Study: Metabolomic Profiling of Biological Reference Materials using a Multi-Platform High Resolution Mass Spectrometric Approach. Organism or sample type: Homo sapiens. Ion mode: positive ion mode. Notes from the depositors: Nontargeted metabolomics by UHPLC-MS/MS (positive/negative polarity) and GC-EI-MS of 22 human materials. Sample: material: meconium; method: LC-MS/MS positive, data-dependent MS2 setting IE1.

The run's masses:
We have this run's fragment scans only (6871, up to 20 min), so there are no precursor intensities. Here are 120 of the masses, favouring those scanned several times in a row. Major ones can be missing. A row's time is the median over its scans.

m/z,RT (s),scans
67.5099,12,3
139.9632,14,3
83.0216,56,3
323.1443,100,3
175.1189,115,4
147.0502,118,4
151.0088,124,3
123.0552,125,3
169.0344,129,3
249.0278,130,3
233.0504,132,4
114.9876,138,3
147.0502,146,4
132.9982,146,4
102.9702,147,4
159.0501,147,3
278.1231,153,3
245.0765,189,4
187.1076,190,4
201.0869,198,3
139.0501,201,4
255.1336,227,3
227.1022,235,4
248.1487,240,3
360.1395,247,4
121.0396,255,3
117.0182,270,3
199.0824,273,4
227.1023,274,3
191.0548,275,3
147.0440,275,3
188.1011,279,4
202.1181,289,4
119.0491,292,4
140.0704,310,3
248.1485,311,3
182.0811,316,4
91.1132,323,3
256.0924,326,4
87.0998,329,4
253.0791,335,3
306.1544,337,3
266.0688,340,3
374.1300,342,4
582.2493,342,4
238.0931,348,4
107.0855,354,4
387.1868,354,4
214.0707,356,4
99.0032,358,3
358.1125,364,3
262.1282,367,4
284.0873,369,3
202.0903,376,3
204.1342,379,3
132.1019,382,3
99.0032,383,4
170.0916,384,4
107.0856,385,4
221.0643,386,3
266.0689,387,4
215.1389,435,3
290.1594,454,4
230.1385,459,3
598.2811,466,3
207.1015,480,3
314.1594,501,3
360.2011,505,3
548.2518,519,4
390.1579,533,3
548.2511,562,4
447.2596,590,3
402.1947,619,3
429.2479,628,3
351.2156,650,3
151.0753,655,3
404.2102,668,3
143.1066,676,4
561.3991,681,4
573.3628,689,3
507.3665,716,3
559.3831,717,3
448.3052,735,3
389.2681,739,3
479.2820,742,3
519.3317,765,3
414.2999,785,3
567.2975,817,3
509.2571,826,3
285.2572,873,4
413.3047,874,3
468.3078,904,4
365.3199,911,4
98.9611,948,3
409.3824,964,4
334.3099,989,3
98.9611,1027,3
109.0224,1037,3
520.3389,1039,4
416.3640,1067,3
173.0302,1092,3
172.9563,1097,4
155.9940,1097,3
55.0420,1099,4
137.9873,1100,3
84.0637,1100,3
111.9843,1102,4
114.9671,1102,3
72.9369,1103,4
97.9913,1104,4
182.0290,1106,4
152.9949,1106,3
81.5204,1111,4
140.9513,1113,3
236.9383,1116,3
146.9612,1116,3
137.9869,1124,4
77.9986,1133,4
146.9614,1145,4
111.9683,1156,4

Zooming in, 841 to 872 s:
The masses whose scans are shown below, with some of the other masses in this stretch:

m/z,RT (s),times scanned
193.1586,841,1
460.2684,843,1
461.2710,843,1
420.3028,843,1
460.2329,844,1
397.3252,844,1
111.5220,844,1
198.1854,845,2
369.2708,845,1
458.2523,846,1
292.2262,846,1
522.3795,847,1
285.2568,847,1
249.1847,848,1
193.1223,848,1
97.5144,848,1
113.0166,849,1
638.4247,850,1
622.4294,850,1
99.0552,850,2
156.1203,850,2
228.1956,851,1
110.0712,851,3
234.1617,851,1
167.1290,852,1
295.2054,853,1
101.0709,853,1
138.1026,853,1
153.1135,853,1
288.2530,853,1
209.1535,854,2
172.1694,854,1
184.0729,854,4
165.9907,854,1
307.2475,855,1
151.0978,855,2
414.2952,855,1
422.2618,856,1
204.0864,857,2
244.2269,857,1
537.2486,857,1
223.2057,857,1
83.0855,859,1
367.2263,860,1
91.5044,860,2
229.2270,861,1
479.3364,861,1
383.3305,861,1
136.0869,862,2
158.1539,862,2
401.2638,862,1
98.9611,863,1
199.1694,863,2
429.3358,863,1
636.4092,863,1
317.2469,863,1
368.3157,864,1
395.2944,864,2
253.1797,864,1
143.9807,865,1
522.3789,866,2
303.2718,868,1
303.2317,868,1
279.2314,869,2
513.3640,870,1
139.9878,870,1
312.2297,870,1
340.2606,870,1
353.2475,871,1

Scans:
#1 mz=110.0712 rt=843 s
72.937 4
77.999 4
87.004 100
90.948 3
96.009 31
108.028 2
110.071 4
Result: Tentative composition C5H8N3+. May be an in-source fragment. Much of the strong signal is not assigned to this ion.

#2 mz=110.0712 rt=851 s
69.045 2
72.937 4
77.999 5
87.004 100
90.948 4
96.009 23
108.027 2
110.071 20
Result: Tentative composition C5H8N3+. This scan alone may not settle the call. Much of the strong signal is not assigned to this ion.

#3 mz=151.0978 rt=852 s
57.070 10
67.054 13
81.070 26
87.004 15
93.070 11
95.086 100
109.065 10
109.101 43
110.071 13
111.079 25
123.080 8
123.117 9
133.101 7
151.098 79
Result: Composition C7H11N4+; not identified further.

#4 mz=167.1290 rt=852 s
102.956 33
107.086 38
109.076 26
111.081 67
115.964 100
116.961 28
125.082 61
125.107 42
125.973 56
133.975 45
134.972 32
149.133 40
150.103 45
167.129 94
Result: Tentative composition C8H15N4+.

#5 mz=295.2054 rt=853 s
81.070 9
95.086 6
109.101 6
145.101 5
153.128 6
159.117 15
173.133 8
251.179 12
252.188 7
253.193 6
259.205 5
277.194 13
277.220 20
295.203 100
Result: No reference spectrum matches. No confident formula. Neutral losses: H2O to 277.194. Small ions: 173.133 C13H17+, 159.117 C12H15+, 153.128 C10H17O+, 145.101 C11H13+, 109.101 C8H13+, 95.086 C7H11+, 81.070 C6H9+.

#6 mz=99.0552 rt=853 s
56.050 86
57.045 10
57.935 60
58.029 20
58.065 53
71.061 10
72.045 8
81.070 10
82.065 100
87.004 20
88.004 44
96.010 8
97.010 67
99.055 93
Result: C4H7N2O+; most likely C4H6N2O as [M+H]+. No structure assigned.

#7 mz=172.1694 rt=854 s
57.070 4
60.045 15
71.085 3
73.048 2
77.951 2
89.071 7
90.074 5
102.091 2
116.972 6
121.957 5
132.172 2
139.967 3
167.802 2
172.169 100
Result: C10H22NO+; most likely C10H21NO as [M+H]+. No structure assigned.

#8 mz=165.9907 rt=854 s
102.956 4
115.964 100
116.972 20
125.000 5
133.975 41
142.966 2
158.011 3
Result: Reads as inorganic or metal-containing ion.

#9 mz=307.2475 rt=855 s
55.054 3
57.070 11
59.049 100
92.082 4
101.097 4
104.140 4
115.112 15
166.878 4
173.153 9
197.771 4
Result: C16H35O5+; most likely C16H34O5 as [M+H]+. No structure assigned.
Annotated peaks:
  m/z 173.153 C10H21O2+ (C6H14O3 lost)
  m/z 115.112 C7H15O+ (C9H20O4 lost)
  m/z 101.097 C6H13O+
  m/z 59.049 C3H7O+
  m/z 57.070 C4H9+

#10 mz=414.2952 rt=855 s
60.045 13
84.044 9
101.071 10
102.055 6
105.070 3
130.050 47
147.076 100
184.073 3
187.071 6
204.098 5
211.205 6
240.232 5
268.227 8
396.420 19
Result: C21H40N3O5+; most likely C21H39N3O5 as [M+H]+. No structure assigned. Likely class: Carboxylic acids and derivatives.
Annotated peaks:
  m/z 268.227 C16H30NO2+ (C5H10N2O3 lost)
  m/z 240.232 C15H30NO+ (C6H10N2O4 lost)
  m/z 211.205 C14H27O+
  m/z 204.098 C7H14N3O4+
  m/z 187.071 C7H11N2O4+
  m/z 147.076 C5H11N2O3+
  m/z 130.050 C5H8NO3+
  m/z 102.055 C4H8NO2+
  m/z 101.071 C4H9N2O+
  m/z 84.044 C4H6NO+
  m/z 60.045 C2H6NO+
Ranked candidates for C21H39N3O5 [M+H]+:
  CCCCCCCCCCCCCC(=O)NC(CCC(N)=O)C(=O)NCC(=O)O (in silico) (0.09)
  CCCCCCCCCCCCCC(=O)NCC(=O)NC(CCC(N)=O)C(=O)O (in silico) (0.08)
  not listed (0.83)

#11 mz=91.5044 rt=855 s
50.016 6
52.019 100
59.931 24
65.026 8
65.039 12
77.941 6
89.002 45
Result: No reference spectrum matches. No confident formula.

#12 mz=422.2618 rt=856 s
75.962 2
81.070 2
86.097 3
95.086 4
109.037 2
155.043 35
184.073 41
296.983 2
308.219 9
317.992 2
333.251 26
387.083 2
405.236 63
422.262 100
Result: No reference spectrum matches. Candidate ion formulas, none certain: C20H37N3NaO5+, score 0.70. Top candidate: [M+Na]+ of C20H37N3O5. If C20H37N3NaO5+: fragments: 405.236 C20H34N2NaO5+, 333.251 C18H34N2NaO2+, 308.219 C16H31NNaO3+, 155.043 C4H8N2NaO3+, 95.086 C7H11+, 86.097 C5H12N+. Neutral losses: NH3 to 405.236.

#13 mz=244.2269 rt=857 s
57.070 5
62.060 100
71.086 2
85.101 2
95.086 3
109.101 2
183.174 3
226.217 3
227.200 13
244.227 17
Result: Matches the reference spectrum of N-lauroylethanolamine. Formula C14H29NO2, ion [M+H]+, structure CCCCCCCCCCCC(=O)NCCO. Chain isomers are possible.
Annotated peaks:
  m/z 244.227 precursor
  m/z 227.200 C14H27O2+ (NH3 lost)
  m/z 226.217 C14H28NO+ (H2O lost)
  m/z 183.174 C12H23O+ (C2H7NO lost)
  m/z 109.101 C8H13+
  m/z 95.086 C7H11+
  m/z 71.086 C5H11+ (C9H19NO2 lost)
  m/z 62.060 C2H8NO+ (C12H22O lost)
  m/z 57.070 C4H9+ (C10H21NO2 lost)

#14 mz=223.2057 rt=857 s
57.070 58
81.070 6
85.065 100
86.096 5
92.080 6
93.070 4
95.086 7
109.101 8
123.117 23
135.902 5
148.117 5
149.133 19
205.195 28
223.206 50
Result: Composition C15H27O+; not identified further.
Annotated peaks:
  m/z 223.206 precursor
  m/z 205.195 C15H25+ (H2O lost)
  m/z 149.133 C11H17+ (C4H10O lost)
  m/z 123.117 C9H15+ (C6H12O lost)
  m/z 109.101 C8H13+ (C7H14O lost)
  m/z 95.086 C7H11+ (C8H16O lost)
  m/z 93.070 C7H9+ (C8H18O lost)
  m/z 85.065 C5H9O+ (C10H18 lost)
  m/z 81.070 C6H9+ (C9H18O lost)
  m/z 57.070 C4H9+ (C11H18O lost)

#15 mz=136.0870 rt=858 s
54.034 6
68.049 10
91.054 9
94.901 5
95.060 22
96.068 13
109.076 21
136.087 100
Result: Composition C7H10N3+; not identified further.
Annotated peaks:
  m/z 136.087 precursor
  m/z 109.076 C6H9N2+ (HCN lost)
  m/z 95.060 C5H7N2+ (C2H3N lost)
  m/z 68.049 C4H6N+ (C3H4N2 lost)
  m/z 54.034 C3H4N+ (C4H6N2 lost)

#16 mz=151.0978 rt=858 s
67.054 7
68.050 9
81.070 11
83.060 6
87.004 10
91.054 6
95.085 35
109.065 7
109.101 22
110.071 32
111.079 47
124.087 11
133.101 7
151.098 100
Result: Composition C7H11N4+; not identified further.
Annotated peaks:
  m/z 151.098 precursor
  m/z 124.087 C6H10N3+ (HCN lost)
  m/z 110.071 C5H8N3+ (C2H3N lost)
  m/z 83.060 C4H7N2+ (C3H4N2 lost)
  m/z 68.050 C4H6N+ (C3H5N3 lost)
  m/z 67.054 C5H7+ (C2H4N4 lost)

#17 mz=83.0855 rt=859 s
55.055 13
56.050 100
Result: Composition C6H11+; not identified further. This ion alone may not settle the call. Much of the strong signal is not assigned to this ion.

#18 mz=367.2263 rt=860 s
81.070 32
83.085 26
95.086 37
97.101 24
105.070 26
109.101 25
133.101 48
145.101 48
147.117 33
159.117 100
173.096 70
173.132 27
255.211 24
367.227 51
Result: Composition C24H31O3+; not identified further. Likely class: Steroids and steroid derivatives.
Annotated peaks:
  m/z 367.227 precursor
  m/z 255.211 C19H27+ (C5H4O3 lost)
  m/z 173.132 C13H17+ (C11H14O3 lost)
  m/z 173.096 C12H13O+ (C12H18O2 lost)
  m/z 159.117 C12H15+
  m/z 147.117 C11H15+
  m/z 145.101 C11H13+
  m/z 133.101 C10H13+
  m/z 109.101 C8H13+
  m/z 105.070 C8H9+
  m/z 97.101 C7H13+
  m/z 95.086 C7H11+
  m/z 83.085 C6H11+
  m/z 81.070 C6H9+

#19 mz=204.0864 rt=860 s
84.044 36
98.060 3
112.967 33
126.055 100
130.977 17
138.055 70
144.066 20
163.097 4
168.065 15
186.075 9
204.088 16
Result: Composition C8H14NO5+; not identified further. Likely class: Organooxygen compounds.
Annotated peaks:
  m/z 204.088 precursor
  m/z 186.075 C8H12NO4+ (H2O lost)
  m/z 168.065 C8H10NO3+ (2 H2O lost)
  m/z 144.066 C6H10NO3+ (C2H4O2 lost)
  m/z 138.055 C7H8NO2+
  m/z 126.055 C6H8NO2+ (C2H6O3 lost)
  m/z 84.044 C4H6NO+ (C4H8O4 lost)

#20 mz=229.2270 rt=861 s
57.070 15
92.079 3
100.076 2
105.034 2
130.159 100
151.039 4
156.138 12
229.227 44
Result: C13H29N2O+; most likely C13H28N2O as [M+H]+. No structure assigned.
Annotated peaks:
  m/z 229.227 precursor
  m/z 156.138 C9H18NO+ (C4H11N lost)
  m/z 130.159 C8H20N+ (C5H9NO lost)
  m/z 57.070 C4H9+ (C9H20N2O lost)
Ranked candidates for C13H28N2O [M+H]+:
  1,1,3-tributylurea, CCCCNC(=O)N(CCCC)CCCC (0.22)
  not listed (0.78)

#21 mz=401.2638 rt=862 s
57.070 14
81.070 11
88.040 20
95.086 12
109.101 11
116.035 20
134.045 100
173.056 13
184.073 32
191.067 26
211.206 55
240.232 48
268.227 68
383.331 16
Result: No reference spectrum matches. No confident formula. Small ions: 173.056 C6H9N2O4+, 116.035 C4H6NO3+, 109.101 C8H13+, 95.086 C7H11+, 88.040 C3H6NO2+, 81.070 C6H9+, 57.070 C4H9+.

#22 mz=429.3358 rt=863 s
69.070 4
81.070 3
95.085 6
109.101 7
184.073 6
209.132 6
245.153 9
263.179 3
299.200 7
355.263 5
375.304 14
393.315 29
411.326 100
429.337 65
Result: Composition C28H45O3+; not identified further.
Annotated peaks:
  m/z 429.337 precursor
  m/z 411.326 C28H43O2+ (H2O lost)
  m/z 393.315 C28H41O+ (2 H2O lost)
  m/z 375.304 C28H39+ (3 H2O lost)
  m/z 355.263 C24H35O2+ (C4H10O lost)
  m/z 299.200 C20H27O2+ (C8H18O lost)
  m/z 245.153 C16H21O2+ (C12H24O lost)
  m/z 209.132 C16H17+
  m/z 109.101 C8H13+
  m/z 95.085 C7H11+
  m/z 69.070 C5H9+

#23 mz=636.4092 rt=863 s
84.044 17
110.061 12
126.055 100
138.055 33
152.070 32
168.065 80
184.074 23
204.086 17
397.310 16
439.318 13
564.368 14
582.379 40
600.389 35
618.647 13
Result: Tentative composition C35H58NO9+.
Annotated peaks:
  m/z 600.389 C35H54NO7+ (2 H2O lost)
  m/z 582.379 C35H52NO6+ (3 H2O lost)
  m/z 564.368 C35H50NO5+
  m/z 397.310 C27H41O2+
  m/z 204.086 C8H14NO5+
  m/z 168.065 C8H10NO3+
  m/z 152.070 C8H10NO2+
  m/z 138.055 C7H8NO2+
  m/z 126.055 C6H8NO2+
  m/z 110.061 C6H8NO+
  m/z 84.044 C4H6NO+

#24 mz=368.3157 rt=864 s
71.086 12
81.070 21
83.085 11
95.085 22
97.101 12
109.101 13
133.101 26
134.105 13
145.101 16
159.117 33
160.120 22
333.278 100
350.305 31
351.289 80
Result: Composition C22H42NO3+; not identified further.
Annotated peaks:
  m/z 351.289 C22H39O3+ (NH3 lost)
  m/z 350.305 C22H40NO2+ (H2O lost)
  m/z 333.278 C22H37O2+ (H2O + NH3 lost)
  m/z 159.117 C12H15+
  m/z 145.101 C11H13+
  m/z 133.101 C10H13+
  m/z 109.101 C8H13+
  m/z 97.101 C7H13+
  m/z 95.085 C7H11+
  m/z 83.085 C6H11+
  m/z 81.070 C6H9+
  m/z 71.086 C5H11+

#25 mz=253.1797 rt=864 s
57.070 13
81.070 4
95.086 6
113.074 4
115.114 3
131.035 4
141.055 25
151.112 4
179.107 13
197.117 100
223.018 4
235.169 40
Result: C15H25O3+; most likely C15H24O3 as [M+H]+. No structure assigned.
Annotated peaks:
  m/z 235.169 C15H23O2+ (H2O lost)
  m/z 197.117 C11H17O3+ (C4H8 lost)
  m/z 179.107 C11H15O2+ (C4H10O lost)
  m/z 151.112 C10H15O+ (C5H10O2 lost)
  m/z 141.055 C7H9O3+ (C8H16 lost)
  m/z 95.086 C7H11+ (C8H14O3 lost)
  m/z 57.070 C4H9+ (C11H16O3 lost)

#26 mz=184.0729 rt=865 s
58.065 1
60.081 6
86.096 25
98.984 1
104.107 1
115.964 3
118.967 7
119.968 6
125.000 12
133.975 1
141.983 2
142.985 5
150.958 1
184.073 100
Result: Composition C5H15NO4P+; not identified further.
Annotated peaks:
  m/z 184.073 precursor
  m/z 125.000 C2H6O4P+ (C3H9N lost)
  m/z 86.096 C5H12N+ (H3PO4 lost)
  m/z 60.081 C3H10N+ (C2H5O4P lost)

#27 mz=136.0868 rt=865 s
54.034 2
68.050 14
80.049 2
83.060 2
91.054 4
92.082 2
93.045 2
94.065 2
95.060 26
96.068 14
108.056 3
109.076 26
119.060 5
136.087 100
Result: Composition C7H10N3+; not identified further.
Annotated peaks:
  m/z 136.087 precursor
  m/z 119.060 C7H7N2+ (NH3 lost)
  m/z 109.076 C6H9N2+ (HCN lost)
  m/z 108.056 C5H6N3+ (C2H4 lost)
  m/z 95.060 C5H7N2+ (C2H3N lost)
  m/z 94.065 C6H8N+ (CH2N2 lost)
  m/z 93.045 C5H5N2+ (C2H5N lost)
  m/z 83.060 C4H7N2+ (C3H3N lost)
  m/z 80.049 C5H6N+ (C2H4N2 lost)
  m/z 68.050 C4H6N+ (C3H4N2 lost)
  m/z 54.034 C3H4N+ (C4H6N2 lost)

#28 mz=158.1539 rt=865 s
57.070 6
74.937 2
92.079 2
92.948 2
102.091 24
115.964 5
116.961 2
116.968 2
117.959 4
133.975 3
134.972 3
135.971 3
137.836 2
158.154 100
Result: C9H20NO+; most likely C9H19NO as [M+H]+. No structure assigned.
Annotated peaks:
  m/z 158.154 precursor
  m/z 102.091 C5H12NO+ (C4H8 lost)
  m/z 57.070 C4H9+ (C5H11NO lost)
Ranked candidates for C9H19NO [M+H]+:
  N,N-dibutylformamide, CCCCN(C=O)CCCC (0.19)
  N-(2-methylpropyl)pentanamide, CCCCC(=O)NCC(C)C (0.05)
  not listed (0.76)

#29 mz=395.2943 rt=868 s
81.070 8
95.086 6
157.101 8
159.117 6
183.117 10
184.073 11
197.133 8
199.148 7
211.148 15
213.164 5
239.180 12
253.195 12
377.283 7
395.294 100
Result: Formula only (level 4): ion C27H39O2+; adduct uncertain.
Annotated peaks:
  m/z 395.294 precursor
  m/z 377.283 C27H37O+ (H2O lost)
  m/z 253.195 C19H25+ (C8H14O2 lost)
  m/z 239.180 C18H23+ (C9H16O2 lost)
  m/z 213.164 C16H21+ (C11H18O2 lost)
  m/z 211.148 C16H19+ (C11H20O2 lost)
  m/z 199.148 C15H19+ (C12H20O2 lost)
  m/z 197.133 C15H17+ (C12H22O2 lost)
  m/z 183.117 C14H15+
  m/z 159.117 C12H15+
  m/z 157.101 C12H13+
  m/z 95.086 C7H11+
  m/z 81.070 C6H9+

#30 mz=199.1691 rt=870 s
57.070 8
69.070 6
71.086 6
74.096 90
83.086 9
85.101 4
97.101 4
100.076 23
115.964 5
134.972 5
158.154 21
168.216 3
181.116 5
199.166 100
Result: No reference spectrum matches. No confident formula. Small ions: 158.154 C9H20NO+, 83.086 C6H11+, 71.086 C5H11+, 69.070 C5H9+, 57.070 C4H9+.

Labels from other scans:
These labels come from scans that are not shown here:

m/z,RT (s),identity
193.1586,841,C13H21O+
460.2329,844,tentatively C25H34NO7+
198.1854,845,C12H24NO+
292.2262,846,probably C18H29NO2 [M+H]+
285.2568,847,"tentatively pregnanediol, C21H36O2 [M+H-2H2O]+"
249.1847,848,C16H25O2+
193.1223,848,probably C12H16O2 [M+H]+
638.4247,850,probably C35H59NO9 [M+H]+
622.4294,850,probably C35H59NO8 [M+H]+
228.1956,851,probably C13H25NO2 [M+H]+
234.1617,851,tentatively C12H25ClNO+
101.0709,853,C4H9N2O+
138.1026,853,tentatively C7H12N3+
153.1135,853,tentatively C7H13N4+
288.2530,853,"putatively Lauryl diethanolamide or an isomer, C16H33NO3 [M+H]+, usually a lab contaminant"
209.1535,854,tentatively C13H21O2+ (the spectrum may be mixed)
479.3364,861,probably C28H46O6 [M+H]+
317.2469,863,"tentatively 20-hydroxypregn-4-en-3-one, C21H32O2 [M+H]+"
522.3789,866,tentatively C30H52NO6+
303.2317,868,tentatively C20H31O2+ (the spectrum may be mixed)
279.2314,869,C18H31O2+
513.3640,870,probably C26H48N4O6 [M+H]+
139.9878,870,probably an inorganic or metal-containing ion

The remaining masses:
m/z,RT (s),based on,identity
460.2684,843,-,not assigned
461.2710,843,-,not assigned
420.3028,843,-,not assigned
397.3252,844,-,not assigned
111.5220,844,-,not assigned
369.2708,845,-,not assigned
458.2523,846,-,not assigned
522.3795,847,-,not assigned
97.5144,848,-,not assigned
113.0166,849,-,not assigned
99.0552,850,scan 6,probably C4H6N2O [M+H]+
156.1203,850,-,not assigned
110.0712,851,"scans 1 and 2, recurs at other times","tentatively C5H8N3+ (the spectrum may be mixed) (perhaps background, or a peak's tail)"
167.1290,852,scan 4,tentatively C8H15N4+
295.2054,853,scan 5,not assigned
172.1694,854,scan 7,probably C10H21NO [M+H]+
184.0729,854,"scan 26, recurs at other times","C5H15NO4P+ (perhaps background, or a peak's tail)"
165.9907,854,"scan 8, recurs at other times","probably an inorganic or metal-containing ion (perhaps background, or a peak's tail)"
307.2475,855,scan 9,probably C16H34O5 [M+H]+
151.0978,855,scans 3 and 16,probably C7H11N4+
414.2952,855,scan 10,probably C21H39N3O5 [M+H]+
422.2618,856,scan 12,not assigned
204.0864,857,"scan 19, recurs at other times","C8H14NO5+ (perhaps background, or a peak's tail)"
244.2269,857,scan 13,"putatively N-lauroylethanolamine or an isomer, C14H29NO2 [M+H]+"
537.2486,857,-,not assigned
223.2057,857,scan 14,C15H27O+
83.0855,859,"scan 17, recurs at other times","probably C6H11+ (the spectrum may be mixed) (perhaps background, or a peak's tail)"
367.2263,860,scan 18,C24H31O3+
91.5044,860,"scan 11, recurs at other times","not assigned (perhaps background, or a peak's tail)"
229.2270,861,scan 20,probably C13H28N2O [M+H]+
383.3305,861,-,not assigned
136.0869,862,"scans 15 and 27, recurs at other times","C7H10N3+ (perhaps background, or a peak's tail)"
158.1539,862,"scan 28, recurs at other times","probably C9H19NO [M+H]+ (perhaps background, or a peak's tail)"
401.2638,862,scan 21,not assigned
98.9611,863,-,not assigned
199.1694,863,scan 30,not assigned
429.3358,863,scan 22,C28H45O3+
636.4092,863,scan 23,tentatively C35H58NO9+
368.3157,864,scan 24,C22H42NO3+
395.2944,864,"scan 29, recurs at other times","C27H39O2+ (perhaps background, or a peak's tail)"
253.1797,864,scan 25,probably C15H24O3 [M+H]+
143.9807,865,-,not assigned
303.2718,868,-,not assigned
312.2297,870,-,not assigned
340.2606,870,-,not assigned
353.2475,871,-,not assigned